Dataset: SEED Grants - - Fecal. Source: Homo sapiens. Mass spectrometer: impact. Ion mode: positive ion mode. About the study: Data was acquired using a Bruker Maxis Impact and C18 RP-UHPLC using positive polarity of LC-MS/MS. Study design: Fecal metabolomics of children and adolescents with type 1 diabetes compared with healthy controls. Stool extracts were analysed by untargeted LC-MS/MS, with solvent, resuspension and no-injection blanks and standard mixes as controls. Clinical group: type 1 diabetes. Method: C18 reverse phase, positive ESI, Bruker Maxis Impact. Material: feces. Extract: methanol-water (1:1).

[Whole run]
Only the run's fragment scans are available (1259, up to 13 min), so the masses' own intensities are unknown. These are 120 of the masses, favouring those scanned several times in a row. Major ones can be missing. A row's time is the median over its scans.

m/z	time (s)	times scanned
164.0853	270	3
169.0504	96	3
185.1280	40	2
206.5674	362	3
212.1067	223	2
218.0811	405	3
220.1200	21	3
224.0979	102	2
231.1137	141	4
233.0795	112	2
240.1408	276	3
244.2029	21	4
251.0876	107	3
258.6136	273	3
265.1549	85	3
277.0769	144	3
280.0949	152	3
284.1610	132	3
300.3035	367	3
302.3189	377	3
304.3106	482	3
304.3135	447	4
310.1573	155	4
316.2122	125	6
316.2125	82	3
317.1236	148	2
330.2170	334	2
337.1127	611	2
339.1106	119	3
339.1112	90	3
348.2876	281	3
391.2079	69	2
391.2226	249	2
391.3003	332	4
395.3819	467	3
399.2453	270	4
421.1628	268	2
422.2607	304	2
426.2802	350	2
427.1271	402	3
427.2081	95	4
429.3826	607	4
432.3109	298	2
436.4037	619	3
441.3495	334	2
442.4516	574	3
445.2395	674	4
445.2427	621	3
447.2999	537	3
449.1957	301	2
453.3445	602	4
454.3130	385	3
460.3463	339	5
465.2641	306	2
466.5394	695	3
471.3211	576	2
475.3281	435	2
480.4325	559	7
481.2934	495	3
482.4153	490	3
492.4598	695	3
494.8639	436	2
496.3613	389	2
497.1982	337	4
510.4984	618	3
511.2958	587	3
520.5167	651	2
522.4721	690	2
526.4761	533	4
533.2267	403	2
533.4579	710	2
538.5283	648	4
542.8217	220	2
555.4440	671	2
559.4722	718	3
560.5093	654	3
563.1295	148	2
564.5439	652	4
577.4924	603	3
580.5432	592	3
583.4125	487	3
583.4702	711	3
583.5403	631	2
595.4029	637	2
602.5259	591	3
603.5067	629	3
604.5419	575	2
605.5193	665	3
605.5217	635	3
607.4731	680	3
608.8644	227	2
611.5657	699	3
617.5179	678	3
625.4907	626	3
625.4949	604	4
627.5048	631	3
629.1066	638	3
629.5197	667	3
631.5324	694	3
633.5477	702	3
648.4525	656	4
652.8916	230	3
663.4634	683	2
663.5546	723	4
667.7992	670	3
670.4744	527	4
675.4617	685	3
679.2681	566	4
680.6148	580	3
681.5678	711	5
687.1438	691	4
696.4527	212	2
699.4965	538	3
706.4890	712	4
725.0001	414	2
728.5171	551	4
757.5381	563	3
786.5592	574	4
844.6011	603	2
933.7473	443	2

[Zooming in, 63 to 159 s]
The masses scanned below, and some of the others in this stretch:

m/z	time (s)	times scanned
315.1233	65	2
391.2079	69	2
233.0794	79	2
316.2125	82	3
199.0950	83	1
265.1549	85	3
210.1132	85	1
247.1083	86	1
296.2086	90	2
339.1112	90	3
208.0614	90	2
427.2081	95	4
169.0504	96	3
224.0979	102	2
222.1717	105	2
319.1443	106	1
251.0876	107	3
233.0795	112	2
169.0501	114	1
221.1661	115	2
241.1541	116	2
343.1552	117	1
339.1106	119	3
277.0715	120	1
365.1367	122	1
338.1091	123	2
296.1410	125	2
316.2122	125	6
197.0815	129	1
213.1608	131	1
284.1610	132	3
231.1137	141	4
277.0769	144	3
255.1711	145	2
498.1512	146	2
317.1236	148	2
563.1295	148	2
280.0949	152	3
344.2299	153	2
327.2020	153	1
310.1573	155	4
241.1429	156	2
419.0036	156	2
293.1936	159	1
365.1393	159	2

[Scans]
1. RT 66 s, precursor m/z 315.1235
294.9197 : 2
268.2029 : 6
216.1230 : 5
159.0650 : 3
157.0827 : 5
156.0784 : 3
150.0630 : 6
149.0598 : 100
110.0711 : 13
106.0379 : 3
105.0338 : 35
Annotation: Tentatively Diethylene glycol dibenzoate, O=C(OCCOCCOC(=O)c1ccccc1)c1ccccc1 (C18H18O5, [M+H]+). (p = 0.53).
Possible structures for C18H18O5 [M+H]+ (probability):
- Diethylene glycol dibenzoate, O=C(OCCOCCOC(=O)c1ccccc1)c1ccccc1 (53%)
- other (47%)
Fragment ions:
- 105.0338: C7H5O+
- 149.0598: C9H9O2+

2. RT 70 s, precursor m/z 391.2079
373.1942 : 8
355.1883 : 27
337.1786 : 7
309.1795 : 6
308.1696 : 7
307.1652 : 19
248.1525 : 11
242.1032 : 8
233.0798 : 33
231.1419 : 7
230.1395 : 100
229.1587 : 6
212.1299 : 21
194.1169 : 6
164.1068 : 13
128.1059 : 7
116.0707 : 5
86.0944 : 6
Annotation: Ion C17H31N2O8+, likely [M+H]+ of C17H30N2O8; structure open. (p = 0.96).
Possible structures for C17H30N2O8 [M+H]+ (probability):
- CC(C)CC(NCC(=O)C(O)C(O)C(O)CO)C(=O)N1CCCC1C(=O)O (in silico) (16%)
- other (84%)
Fragment ions:
- 116.0707: C5H10NO2+
- 128.1059: C7H14NO+
- 164.1068: C10H14NO+
- 194.1169: C11H16NO2+
- 212.1299: C11H18NO3+
- 229.1587: C16H21O+
- 230.1395: C11H20NO4+
- 233.0798: C8H13N2O6+
- 242.1032: C11H16NO5+
- 307.1652: C16H23N2O4+
- 309.1795: C16H25N2O4+
- 337.1786: C17H25N2O5+ loss of 3 H2O
- 355.1883: C17H27N2O6+ loss of 2 H2O
- 373.1942: C17H29N2O7+ loss of H2O

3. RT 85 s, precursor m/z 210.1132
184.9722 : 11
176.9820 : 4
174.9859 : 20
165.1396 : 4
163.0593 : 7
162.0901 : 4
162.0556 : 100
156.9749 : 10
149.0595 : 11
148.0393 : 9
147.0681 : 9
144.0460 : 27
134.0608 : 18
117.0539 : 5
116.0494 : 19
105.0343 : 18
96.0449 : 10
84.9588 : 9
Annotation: Ion formula C11H16NO3+; adduct and structure open. (p = 0.99).
Fragment ions:
- 96.0449: C5H6NO+
- 105.0343: C7H5O+
- 116.0494: C8H6N+
- 134.0608: C8H8NO+ loss of C3H8O2
- 144.0460: C9H6NO+
- 148.0393: C8H6NO2+
- 149.0595: C9H9O2+ loss of C2H7NO
- 162.0556: C9H8NO2+
- 162.0901: C10H12NO+ loss of CH4O2

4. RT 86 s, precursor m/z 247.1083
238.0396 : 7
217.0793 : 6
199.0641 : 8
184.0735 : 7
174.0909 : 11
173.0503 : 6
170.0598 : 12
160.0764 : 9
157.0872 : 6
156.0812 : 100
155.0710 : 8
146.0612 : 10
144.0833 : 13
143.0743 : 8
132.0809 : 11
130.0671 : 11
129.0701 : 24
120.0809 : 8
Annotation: Ion C13H15N2O3+, likely [M+H]+ of C13H14N2O3; structure open. (p = 0.94).
Possible structures for C13H14N2O3 [M+H]+ (probability):
- O=C(O)C1Cc2c([nH]c3ccccc23)C(CO)N1 (38%)
- 3-(2-acetyl-1H-indol-3-yl)-2-aminopropanoic acid, CC(=O)c1[nH]c2ccccc2c1CC(N)C(=O)O (4%)
- 3-(3-acetylindol-3-yl)-2-aminopropanoic acid, CC(=O)C1(CC(N)C(=O)O)C=Nc2ccccc21 (3%)
- other (55%)
Fragment ions:
- 120.0809: C8H10N+
- 129.0701: C10H9+
- 130.0671: C9H8N+
- 132.0809: C9H10N+
- 146.0612: C9H8NO+
- 155.0710: C8H11O3+ loss of C5H4N2
- 156.0812: C11H10N+ loss of C2H5NO3
- 160.0764: C10H10NO+ loss of C3H5NO2
- 170.0598: C11H8NO+ loss of C2H7NO2
- 174.0909: C11H12NO+ loss of C2H3NO2

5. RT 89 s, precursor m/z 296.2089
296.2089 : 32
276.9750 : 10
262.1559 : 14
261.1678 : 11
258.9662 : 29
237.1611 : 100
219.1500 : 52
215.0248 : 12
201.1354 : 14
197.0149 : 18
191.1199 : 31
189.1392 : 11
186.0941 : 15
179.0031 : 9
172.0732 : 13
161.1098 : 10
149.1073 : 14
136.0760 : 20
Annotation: No formula scored well. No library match.

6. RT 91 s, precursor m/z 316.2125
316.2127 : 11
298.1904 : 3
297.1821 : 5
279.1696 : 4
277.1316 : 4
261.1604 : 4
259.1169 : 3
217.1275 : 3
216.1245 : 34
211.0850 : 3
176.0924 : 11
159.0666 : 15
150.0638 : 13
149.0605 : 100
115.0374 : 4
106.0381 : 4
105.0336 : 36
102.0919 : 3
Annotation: Tentatively COC(=O)CCC(=O)OCCN1C(C)(C)CC(O)CC1(C)C or a related isomer (C16H29NO5, [M+H]+). (p = 0.52).
Possible structures for C16H29NO5 [M+H]+ (probability):
- COC(=O)CCC(=O)OCCN1C(C)(C)CC(O)CC1(C)C (41%)
- C=C(CC(=O)OC)OOCCN1C(C)(C)CC(O)CC1(C)C (7%)
- COC(=O)CCC(=O)OCCN1C(C)(C)CCC(O)C1(C)C (5%)
- other (47%)
Fragment ions:
- 105.0336: C7H5O+
- 115.0374: C5H7O3+
- 149.0605: C9H9O2+
- 159.0666: C7H11O4+
- 176.0924: C7H14NO4+
- 216.1245: C10H18NO4+
- 316.2127: C16H30NO5+ (precursor)

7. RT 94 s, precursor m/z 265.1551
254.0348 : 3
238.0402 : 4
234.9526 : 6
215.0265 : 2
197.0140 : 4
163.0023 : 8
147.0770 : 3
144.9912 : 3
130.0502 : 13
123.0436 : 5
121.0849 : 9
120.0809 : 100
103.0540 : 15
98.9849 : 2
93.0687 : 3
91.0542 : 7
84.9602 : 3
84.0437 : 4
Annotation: Ion C14H21N2O3+, likely [M+H]+ of C14H20N2O3; structure open. (p = 0.98). Likely class: Carboxylic acids and derivatives.
Fragment ions:
- 91.0542: C7H7+
- 103.0540: C8H7+
- 120.0809: C8H10N+
- 123.0436: C7H7O2+
- 130.0502: C5H8NO3+

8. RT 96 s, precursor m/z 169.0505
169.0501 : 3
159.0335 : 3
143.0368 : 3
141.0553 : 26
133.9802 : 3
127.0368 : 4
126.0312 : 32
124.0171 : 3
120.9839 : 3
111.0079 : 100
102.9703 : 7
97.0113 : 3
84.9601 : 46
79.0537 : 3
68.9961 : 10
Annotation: Tentatively 2,6-Dimethoxyquinone, COC1=CC(=O)C=C(OC)C1=O (C8H8O4, [M+H]+). (p = 0.59).
Possible structures for C8H8O4 [M+H]+ (probability):
- 2,6-Dimethoxyquinone, COC1=CC(=O)C=C(OC)C1=O (59%)
- 2,5-Dimethoxy-1,4-benzoquinone, COC1=CC(=O)C(OC)=CC1=O (14%)
- 4,5-dimethoxycyclohexa-3,5-diene-1,2-dione, COC1=CC(=O)C(=O)C=C1OC (5%)
- 3,5-dimethoxycyclohexa-3,5-diene-1,2-dione, COC1=CC(=O)C(=O)C(OC)=C1 (4%)
- other (18%)
Fragment ions:
- 68.9961: C3HO2+
- 111.0079: C5H3O3+ loss of C3H6O
- 141.0553: C7H9O3+ loss of CO
- 169.0501: C8H9O4+ (precursor)

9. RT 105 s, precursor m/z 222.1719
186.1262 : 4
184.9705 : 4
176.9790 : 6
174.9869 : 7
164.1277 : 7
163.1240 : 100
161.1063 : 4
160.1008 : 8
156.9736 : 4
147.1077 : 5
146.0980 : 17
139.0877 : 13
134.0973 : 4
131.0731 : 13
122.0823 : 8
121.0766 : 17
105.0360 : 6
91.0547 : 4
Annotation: Best ion formula, uncertain: C11H20N5+. (p = 0.53).
Fragment ions:
- 91.0547: C7H7+
- 121.0766: C7H9N2+
- 134.0973: C9H12N+ loss of C2H8N4
- 163.1240: C10H15N2+ loss of CH5N3

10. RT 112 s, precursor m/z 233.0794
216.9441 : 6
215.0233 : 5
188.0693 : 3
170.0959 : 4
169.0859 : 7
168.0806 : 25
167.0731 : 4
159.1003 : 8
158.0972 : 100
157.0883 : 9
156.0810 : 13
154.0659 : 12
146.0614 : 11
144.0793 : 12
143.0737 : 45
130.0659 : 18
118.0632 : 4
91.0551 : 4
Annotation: Best ion formula, uncertain: C11H14NaO4+. This ion alone may not settle the call. Much of the strong signal is not assigned to this ion.

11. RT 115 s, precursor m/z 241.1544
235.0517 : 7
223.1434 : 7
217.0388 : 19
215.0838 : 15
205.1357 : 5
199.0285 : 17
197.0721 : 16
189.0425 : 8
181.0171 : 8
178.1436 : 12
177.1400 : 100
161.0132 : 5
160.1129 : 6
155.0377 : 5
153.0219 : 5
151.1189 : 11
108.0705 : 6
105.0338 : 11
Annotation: Losses from the precursor: CH2O2 + H2O to 177.1400. Ranked ion formulas (unconfirmed): C12H21N2O3+ 0.61. The first would be C12H20N2O3 as [M+H]+. Under C12H21N2O3+: fragments: 223.1434 C12H19N2O2+, 205.1357 C12H17N2O+, 177.1400 C11H17N2+, 160.1129 C11H14N+, 105.0338 C7H5O+. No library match.

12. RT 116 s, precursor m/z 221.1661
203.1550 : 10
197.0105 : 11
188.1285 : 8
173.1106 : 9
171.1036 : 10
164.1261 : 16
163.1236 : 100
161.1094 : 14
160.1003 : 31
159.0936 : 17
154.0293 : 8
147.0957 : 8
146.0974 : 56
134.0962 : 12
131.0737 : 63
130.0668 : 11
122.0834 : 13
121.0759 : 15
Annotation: Ion C13H21N2O+, likely [M+H]+ of C13H20N2O; structure open. (p = 0.79).
Fragment ions:
- 121.0759: C7H9N2+
- 134.0962: C9H12N+ loss of C4H9NO
- 146.0974: C10H12N+ loss of C3H9NO
- 159.0936: C10H11N2+
- 161.1094: C10H13N2+ loss of C3H8O
- 163.1236: C10H15N2+ loss of C3H6O
- 203.1550: C13H19N2+ loss of H2O

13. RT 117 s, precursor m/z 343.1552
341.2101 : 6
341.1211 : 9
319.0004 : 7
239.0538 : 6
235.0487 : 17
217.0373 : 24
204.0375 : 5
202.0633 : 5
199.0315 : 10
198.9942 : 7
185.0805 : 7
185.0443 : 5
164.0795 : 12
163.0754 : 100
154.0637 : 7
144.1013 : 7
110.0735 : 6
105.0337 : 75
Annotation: Tentatively Di(propylene glycol) dibenzoate, CC(COCC(C)OC(=O)c1ccccc1)OC(=O)c1ccccc1 or a related isomer (C20H22O5, [M+H]+). (p = 0.61).
Possible structures for C20H22O5 [M+H]+ (probability):
- Di(propylene glycol) dibenzoate, CC(COCC(C)OC(=O)c1ccccc1)OC(=O)c1ccccc1 (31%)
- 2-(2-benzoyloxypropoxy)propyl benzoate, CC(COC(=O)c1ccccc1)OCC(C)OC(=O)c1ccccc1 (20%)
- 3-(3-benzoyloxypropoxy)propyl benzoate, O=C(OCCCOCCCOC(=O)c1ccccc1)c1ccccc1 (10%)
- 3-(2-benzoyloxypropoxy)propyl benzoate, CC(COCCCOC(=O)c1ccccc1)OC(=O)c1ccccc1 (7%)
- other (32%)
Fragment ions:
- 105.0337: C7H5O+
- 163.0754: C10H11O2+
- 185.0443: C8H9O5+
- 185.0805: C9H13O4+

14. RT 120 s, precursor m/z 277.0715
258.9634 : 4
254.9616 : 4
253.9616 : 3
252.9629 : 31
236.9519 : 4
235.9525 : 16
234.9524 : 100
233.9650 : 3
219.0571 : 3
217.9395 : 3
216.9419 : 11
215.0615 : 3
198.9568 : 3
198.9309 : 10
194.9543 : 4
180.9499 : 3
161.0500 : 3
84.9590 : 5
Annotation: Reads as inorganic or metal-containing ion. (p = 0.80)

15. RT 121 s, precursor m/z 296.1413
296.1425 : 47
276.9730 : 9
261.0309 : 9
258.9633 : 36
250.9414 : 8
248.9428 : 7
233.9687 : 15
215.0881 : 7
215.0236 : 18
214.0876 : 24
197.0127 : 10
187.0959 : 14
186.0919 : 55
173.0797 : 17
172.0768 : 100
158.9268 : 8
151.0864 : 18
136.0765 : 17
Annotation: Ion C17H18N3O2+, likely [M+H]+ of C17H17N3O2; structure open. (p = 0.70).
Possible structures for C17H17N3O2 [M+H]+ (probability):
- Cc1nccn1CC1CCc2[nH]c3cc(O)ccc3c2C1=O (7%)
- Cc1nccn1CC1CCc2[nH]c3c(O)cccc3c2C1=O (in silico) (4%)
- other (89%)
Fragment ions:
- 136.0765: C8H10NO+
- 151.0864: C8H11N2O+
- 172.0768: C11H10NO+
- 186.0919: C12H12NO+
- 214.0876: C13H12NO2+ loss of C4H6N2
- 296.1425: C17H18N3O2+ (precursor)

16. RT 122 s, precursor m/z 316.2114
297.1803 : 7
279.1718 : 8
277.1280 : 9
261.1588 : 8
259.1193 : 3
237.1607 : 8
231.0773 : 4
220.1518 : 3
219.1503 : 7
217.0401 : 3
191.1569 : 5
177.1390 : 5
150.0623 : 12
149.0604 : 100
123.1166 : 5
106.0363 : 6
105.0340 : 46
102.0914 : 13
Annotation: Best ion formula, uncertain: C16H30NO5+. (p = 0.66).
Fragment ions:
- 105.0340: C7H5O+
- 123.1166: C9H15+
- 149.0604: C9H9O2+

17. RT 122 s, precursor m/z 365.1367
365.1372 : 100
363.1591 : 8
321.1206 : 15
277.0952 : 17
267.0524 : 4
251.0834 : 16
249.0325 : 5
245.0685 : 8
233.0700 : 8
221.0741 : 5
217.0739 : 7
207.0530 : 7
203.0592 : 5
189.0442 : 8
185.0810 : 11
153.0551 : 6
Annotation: Appears at about the same time as scan 13, and together they fit one molecule, C20H22O5, as [M+H]+ there and [M+Na]+ here. The ion is then C20H22NaO5+.

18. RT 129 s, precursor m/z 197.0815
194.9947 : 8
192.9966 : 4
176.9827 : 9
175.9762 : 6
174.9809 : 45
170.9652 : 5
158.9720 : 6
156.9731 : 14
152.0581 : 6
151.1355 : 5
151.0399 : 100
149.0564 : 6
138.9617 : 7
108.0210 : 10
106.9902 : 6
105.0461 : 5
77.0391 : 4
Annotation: Best ion formula, uncertain: C10H13O4+. (p = 0.64).
Possible structures for C10H12O4 [M+H]+ (probability):
- Ethyl vanillate, CCOC(=O)c1ccc(O)c(OC)c1 (29%)
- other (71%)
Fragment ions:
- 77.0391: C6H5+
- 151.0399: C8H7O3+ loss of C2H6O

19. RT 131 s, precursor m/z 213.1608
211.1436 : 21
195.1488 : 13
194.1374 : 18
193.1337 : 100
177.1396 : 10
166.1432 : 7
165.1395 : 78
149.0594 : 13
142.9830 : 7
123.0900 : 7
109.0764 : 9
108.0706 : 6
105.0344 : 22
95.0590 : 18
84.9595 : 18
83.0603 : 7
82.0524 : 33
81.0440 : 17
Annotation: Ion C11H21N2O2+, likely [M+H]+ of C11H20N2O2; structure open. (p = 0.98).
Fragment ions:
- 81.0440: C4H5N2+
- 83.0603: C4H7N2+
- 95.0590: C5H7N2+
- 105.0344: C7H5O+
- 109.0764: C6H9N2+
- 123.0900: C7H11N2+ loss of C4H10O2
- 165.1395: C10H17N2+ loss of CH4O2
- 177.1396: C11H17N2+ loss of 2 H2O
- 195.1488: C11H19N2O+ loss of H2O

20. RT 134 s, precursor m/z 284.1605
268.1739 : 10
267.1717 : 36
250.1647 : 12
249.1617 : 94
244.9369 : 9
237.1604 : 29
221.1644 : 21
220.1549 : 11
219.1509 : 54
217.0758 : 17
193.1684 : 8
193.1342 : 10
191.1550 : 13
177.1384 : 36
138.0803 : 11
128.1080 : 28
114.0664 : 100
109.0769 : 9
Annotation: Small ions: 109.0769 C6H9N2+. No formula scored well. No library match.

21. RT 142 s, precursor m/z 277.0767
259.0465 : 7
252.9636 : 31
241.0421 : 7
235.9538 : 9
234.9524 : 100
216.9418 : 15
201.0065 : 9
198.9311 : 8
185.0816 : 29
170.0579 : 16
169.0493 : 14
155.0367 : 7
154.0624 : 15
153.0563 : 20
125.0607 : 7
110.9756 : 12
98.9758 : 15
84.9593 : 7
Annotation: Best ion formula, uncertain: C12H13N4O2S+. This scan alone may not settle the call. Much of the strong signal is not assigned to this ion.

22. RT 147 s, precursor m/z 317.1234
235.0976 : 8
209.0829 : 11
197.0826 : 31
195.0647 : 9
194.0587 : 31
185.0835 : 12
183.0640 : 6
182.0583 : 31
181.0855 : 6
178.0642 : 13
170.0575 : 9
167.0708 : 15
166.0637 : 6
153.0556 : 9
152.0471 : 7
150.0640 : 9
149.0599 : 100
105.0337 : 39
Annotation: Best ion formula, uncertain: C14H21O8+. This spectrum alone may not be enough to confirm it. (p = 0.62).
Fragment ions:
- 105.0337: C7H5O+
- 149.0599: C9H9O2+
- 153.0556: C8H9O3+
- 167.0708: C9H11O3+
- 181.0855: C10H13O3+
- 197.0826: C10H13O4+
- 209.0829: C11H13O4+
- 235.0976: C13H15O4+

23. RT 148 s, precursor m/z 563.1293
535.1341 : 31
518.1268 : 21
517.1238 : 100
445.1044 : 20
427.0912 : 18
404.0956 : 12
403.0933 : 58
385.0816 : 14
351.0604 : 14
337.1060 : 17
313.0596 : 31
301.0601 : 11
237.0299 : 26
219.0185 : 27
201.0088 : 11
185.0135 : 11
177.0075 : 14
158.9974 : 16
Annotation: Losses from the precursor: CO to 535.1341, CH2O2 to 517.1238. No formula scored well. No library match.

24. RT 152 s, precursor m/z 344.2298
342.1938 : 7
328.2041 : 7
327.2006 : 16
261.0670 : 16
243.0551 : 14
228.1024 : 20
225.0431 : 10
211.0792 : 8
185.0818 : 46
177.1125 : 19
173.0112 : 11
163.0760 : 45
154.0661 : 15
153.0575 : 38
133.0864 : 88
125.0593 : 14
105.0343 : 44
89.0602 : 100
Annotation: [M+NH4]+ of C14H30O8, probably heptaethylene glycol, OCCOCCOCCOCCOCCOCCOCCO. (p = 0.86).
Possible structures for C14H30O8 [M+NH4]+ (probability):
- heptaethylene glycol, OCCOCCOCCOCCOCCOCCOCCO (86%)
- other (14%)
Fragment ions:
- 89.0602: C4H9O2+ from *CCOCCO
- 105.0343: C7H5O+
- 125.0593: C7H9O2+
- 133.0864: C6H13O3+ from *CCOCCOCCO
- 163.0760: C10H11O2+
- 177.1125: C8H17O4+ from *CCOCCOCCOCCO
- 185.0818: C9H13O4+
- 327.2006: C14H31O8+ loss of NH3

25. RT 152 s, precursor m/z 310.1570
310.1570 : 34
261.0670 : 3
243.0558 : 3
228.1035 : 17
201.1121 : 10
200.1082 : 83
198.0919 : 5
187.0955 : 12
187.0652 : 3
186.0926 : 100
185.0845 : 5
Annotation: Ion C18H20N3O2+, likely [M+H]+ of C18H19N3O2; structure open. (p = 0.92). Likely class: Indoles and derivatives.
Possible structures for C18H19N3O2 [M+H]+ (probability):
- Cc1nccn1CC1CCc2c(c3cccc(O)c3n2C)C1=O (27%)
- Cc1nccn1CC1CCc2c(c3ccc(O)cc3n2C)C1=O (13%)
- Cc1nccn1CC1CCc2c(c3cc(O)ccc3n2C)C1=O (10%)
- other (50%)
Fragment ions:
- 186.0926: C12H12NO+
- 198.0919: C13H12NO+
- 200.1082: C13H14NO+
- 228.1035: C14H14NO2+ loss of C4H6N2
- 310.1570: C18H20N3O2+ (precursor)

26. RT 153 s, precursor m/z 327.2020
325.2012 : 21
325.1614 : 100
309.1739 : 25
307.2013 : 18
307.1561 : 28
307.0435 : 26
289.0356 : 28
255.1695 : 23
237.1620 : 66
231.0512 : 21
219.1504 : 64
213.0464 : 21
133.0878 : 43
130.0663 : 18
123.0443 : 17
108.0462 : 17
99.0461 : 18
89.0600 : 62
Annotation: Comes out with scan 24, and the two masses fit one molecule, C14H30O8, as [M+NH4]+ there and [M+H]+ here. That would make the ion C14H31O8+.

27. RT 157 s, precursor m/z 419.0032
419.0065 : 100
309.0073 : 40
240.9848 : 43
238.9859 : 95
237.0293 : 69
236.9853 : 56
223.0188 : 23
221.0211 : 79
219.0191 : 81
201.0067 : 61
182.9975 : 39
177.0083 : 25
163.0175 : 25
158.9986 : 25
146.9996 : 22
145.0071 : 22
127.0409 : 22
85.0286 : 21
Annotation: [M+Na]+ of C12H19Cl3O8; probably Sucralose, OCC1OC(OC2(CCl)OC(CCl)C(O)C2O)C(O)C(O)C1Cl or a near isomer. This scan alone may not settle the call. (p = 0.73).
Possible structures for C12H19Cl3O8 [M+Na]+ (probability):
- Sucralose, OCC1OC(OC2(CCl)OC(CCl)C(O)C2O)C(O)C(O)C1Cl (23%)
- OC1C(CCl)OC(OC2(CCl)OC(CCl)C(O)C2O)C(O)C1O (13%)
- OCC1OC(CCl)(OC2OC(CCl)C(Cl)C(O)C2O)C(O)C1O (9%)
- OCC1(OC2OC(CCl)C(Cl)C(O)C2O)OC(CCl)C(O)C1O (8%)
- CC1(OC2OC(CO)C(Cl)C(O)C2O)OC(C(Cl)Cl)C(O)C1O (6%)
- other (41%)
Fragment ions:
- 85.0286: C4H5O2+
- 127.0409: C6H7O3+
- 145.0071: C6H6ClO2+
- 146.9996: C9H4Cl+
- 223.0188: C11H8ClO3+
- 240.9848: C11H7Cl2O2+
- 309.0073: C9H16Cl3O5+
- 419.0065: C12H19Cl3NaO8+ (precursor)

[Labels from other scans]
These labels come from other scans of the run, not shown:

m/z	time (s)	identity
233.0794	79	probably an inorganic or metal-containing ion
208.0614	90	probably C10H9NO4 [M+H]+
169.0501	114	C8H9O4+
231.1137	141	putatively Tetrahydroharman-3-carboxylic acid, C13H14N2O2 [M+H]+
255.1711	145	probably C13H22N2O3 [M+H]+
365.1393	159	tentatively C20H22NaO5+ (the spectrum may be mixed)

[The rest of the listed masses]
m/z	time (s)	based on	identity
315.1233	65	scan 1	tentatively Diethylene glycol dibenzoate, C18H18O5 [M+H]+, usually a lab contaminant
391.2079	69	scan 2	probably C17H30N2O8 [M+H]+
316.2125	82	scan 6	tentatively COC(=O)CCC(=O)OCCN1C(C)(C)CC(O)CC1(C)C or an isomer, C16H29NO5 [M+H]+, usually a lab contaminant
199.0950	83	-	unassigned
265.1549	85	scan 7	probably C14H20N2O3 [M+H]+
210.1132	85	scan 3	C11H16NO3+
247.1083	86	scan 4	probably C13H14N2O3 [M+H]+
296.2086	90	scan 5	unassigned
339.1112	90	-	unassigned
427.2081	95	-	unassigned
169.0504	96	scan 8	tentatively 2,6-Dimethoxyquinone, C8H8O4 [M+H]+
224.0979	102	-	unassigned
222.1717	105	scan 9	tentatively C11H20N5+
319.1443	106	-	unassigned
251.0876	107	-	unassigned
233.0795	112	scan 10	tentatively C11H14NaO4+ (the spectrum may be mixed)
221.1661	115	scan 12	probably C13H20N2O [M+H]+
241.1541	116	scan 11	unassigned
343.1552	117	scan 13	tentatively Di(propylene glycol) dibenzoate or an isomer, C20H22O5 [M+H]+, usually a lab contaminant
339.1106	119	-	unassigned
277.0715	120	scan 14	probably an inorganic or metal-containing ion
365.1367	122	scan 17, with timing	probably [M+Na]+ of the molecule that gives 343.1552 (tentatively Di(propylene glycol) dibenzoate or an isomer), usually a lab contaminant
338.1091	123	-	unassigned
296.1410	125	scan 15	probably C17H17N3O2 [M+H]+
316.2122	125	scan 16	tentatively C16H30NO5+
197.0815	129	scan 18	tentatively C10H13O4+
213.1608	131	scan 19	probably C11H20N2O2 [M+H]+
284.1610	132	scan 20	unassigned
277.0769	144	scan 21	tentatively C12H13N4O2S+ (the spectrum may be mixed)
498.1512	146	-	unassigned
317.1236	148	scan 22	tentatively C14H21O8+
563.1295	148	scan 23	unassigned
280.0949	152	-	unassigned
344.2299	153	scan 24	likely heptaethylene glycol, C14H30O8 [M+NH4]+, usually a lab contaminant
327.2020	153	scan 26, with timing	probably [M+H]+ of the molecule that gives 344.2299 (likely heptaethylene glycol), usually a lab contaminant
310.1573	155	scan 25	probably C18H19N3O2 [M+H]+
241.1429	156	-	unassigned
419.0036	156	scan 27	likely Sucralose or an isomer, C12H19Cl3O8 [M+Na]+
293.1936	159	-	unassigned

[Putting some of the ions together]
- At 117 s, 2 masses probably come from one molecule, tentatively Di(propylene glycol) dibenzoate or an isomer (C20H22O5), usually a lab contaminant: 343.1552 [M+H]+ and 365.1367 [M+Na]+.
- At 153 s, 2 masses probably come from one molecule, likely heptaethylene glycol (C14H30O8), usually a lab contaminant: 344.2299 [M+NH4]+ and 327.2020 [M+H]+.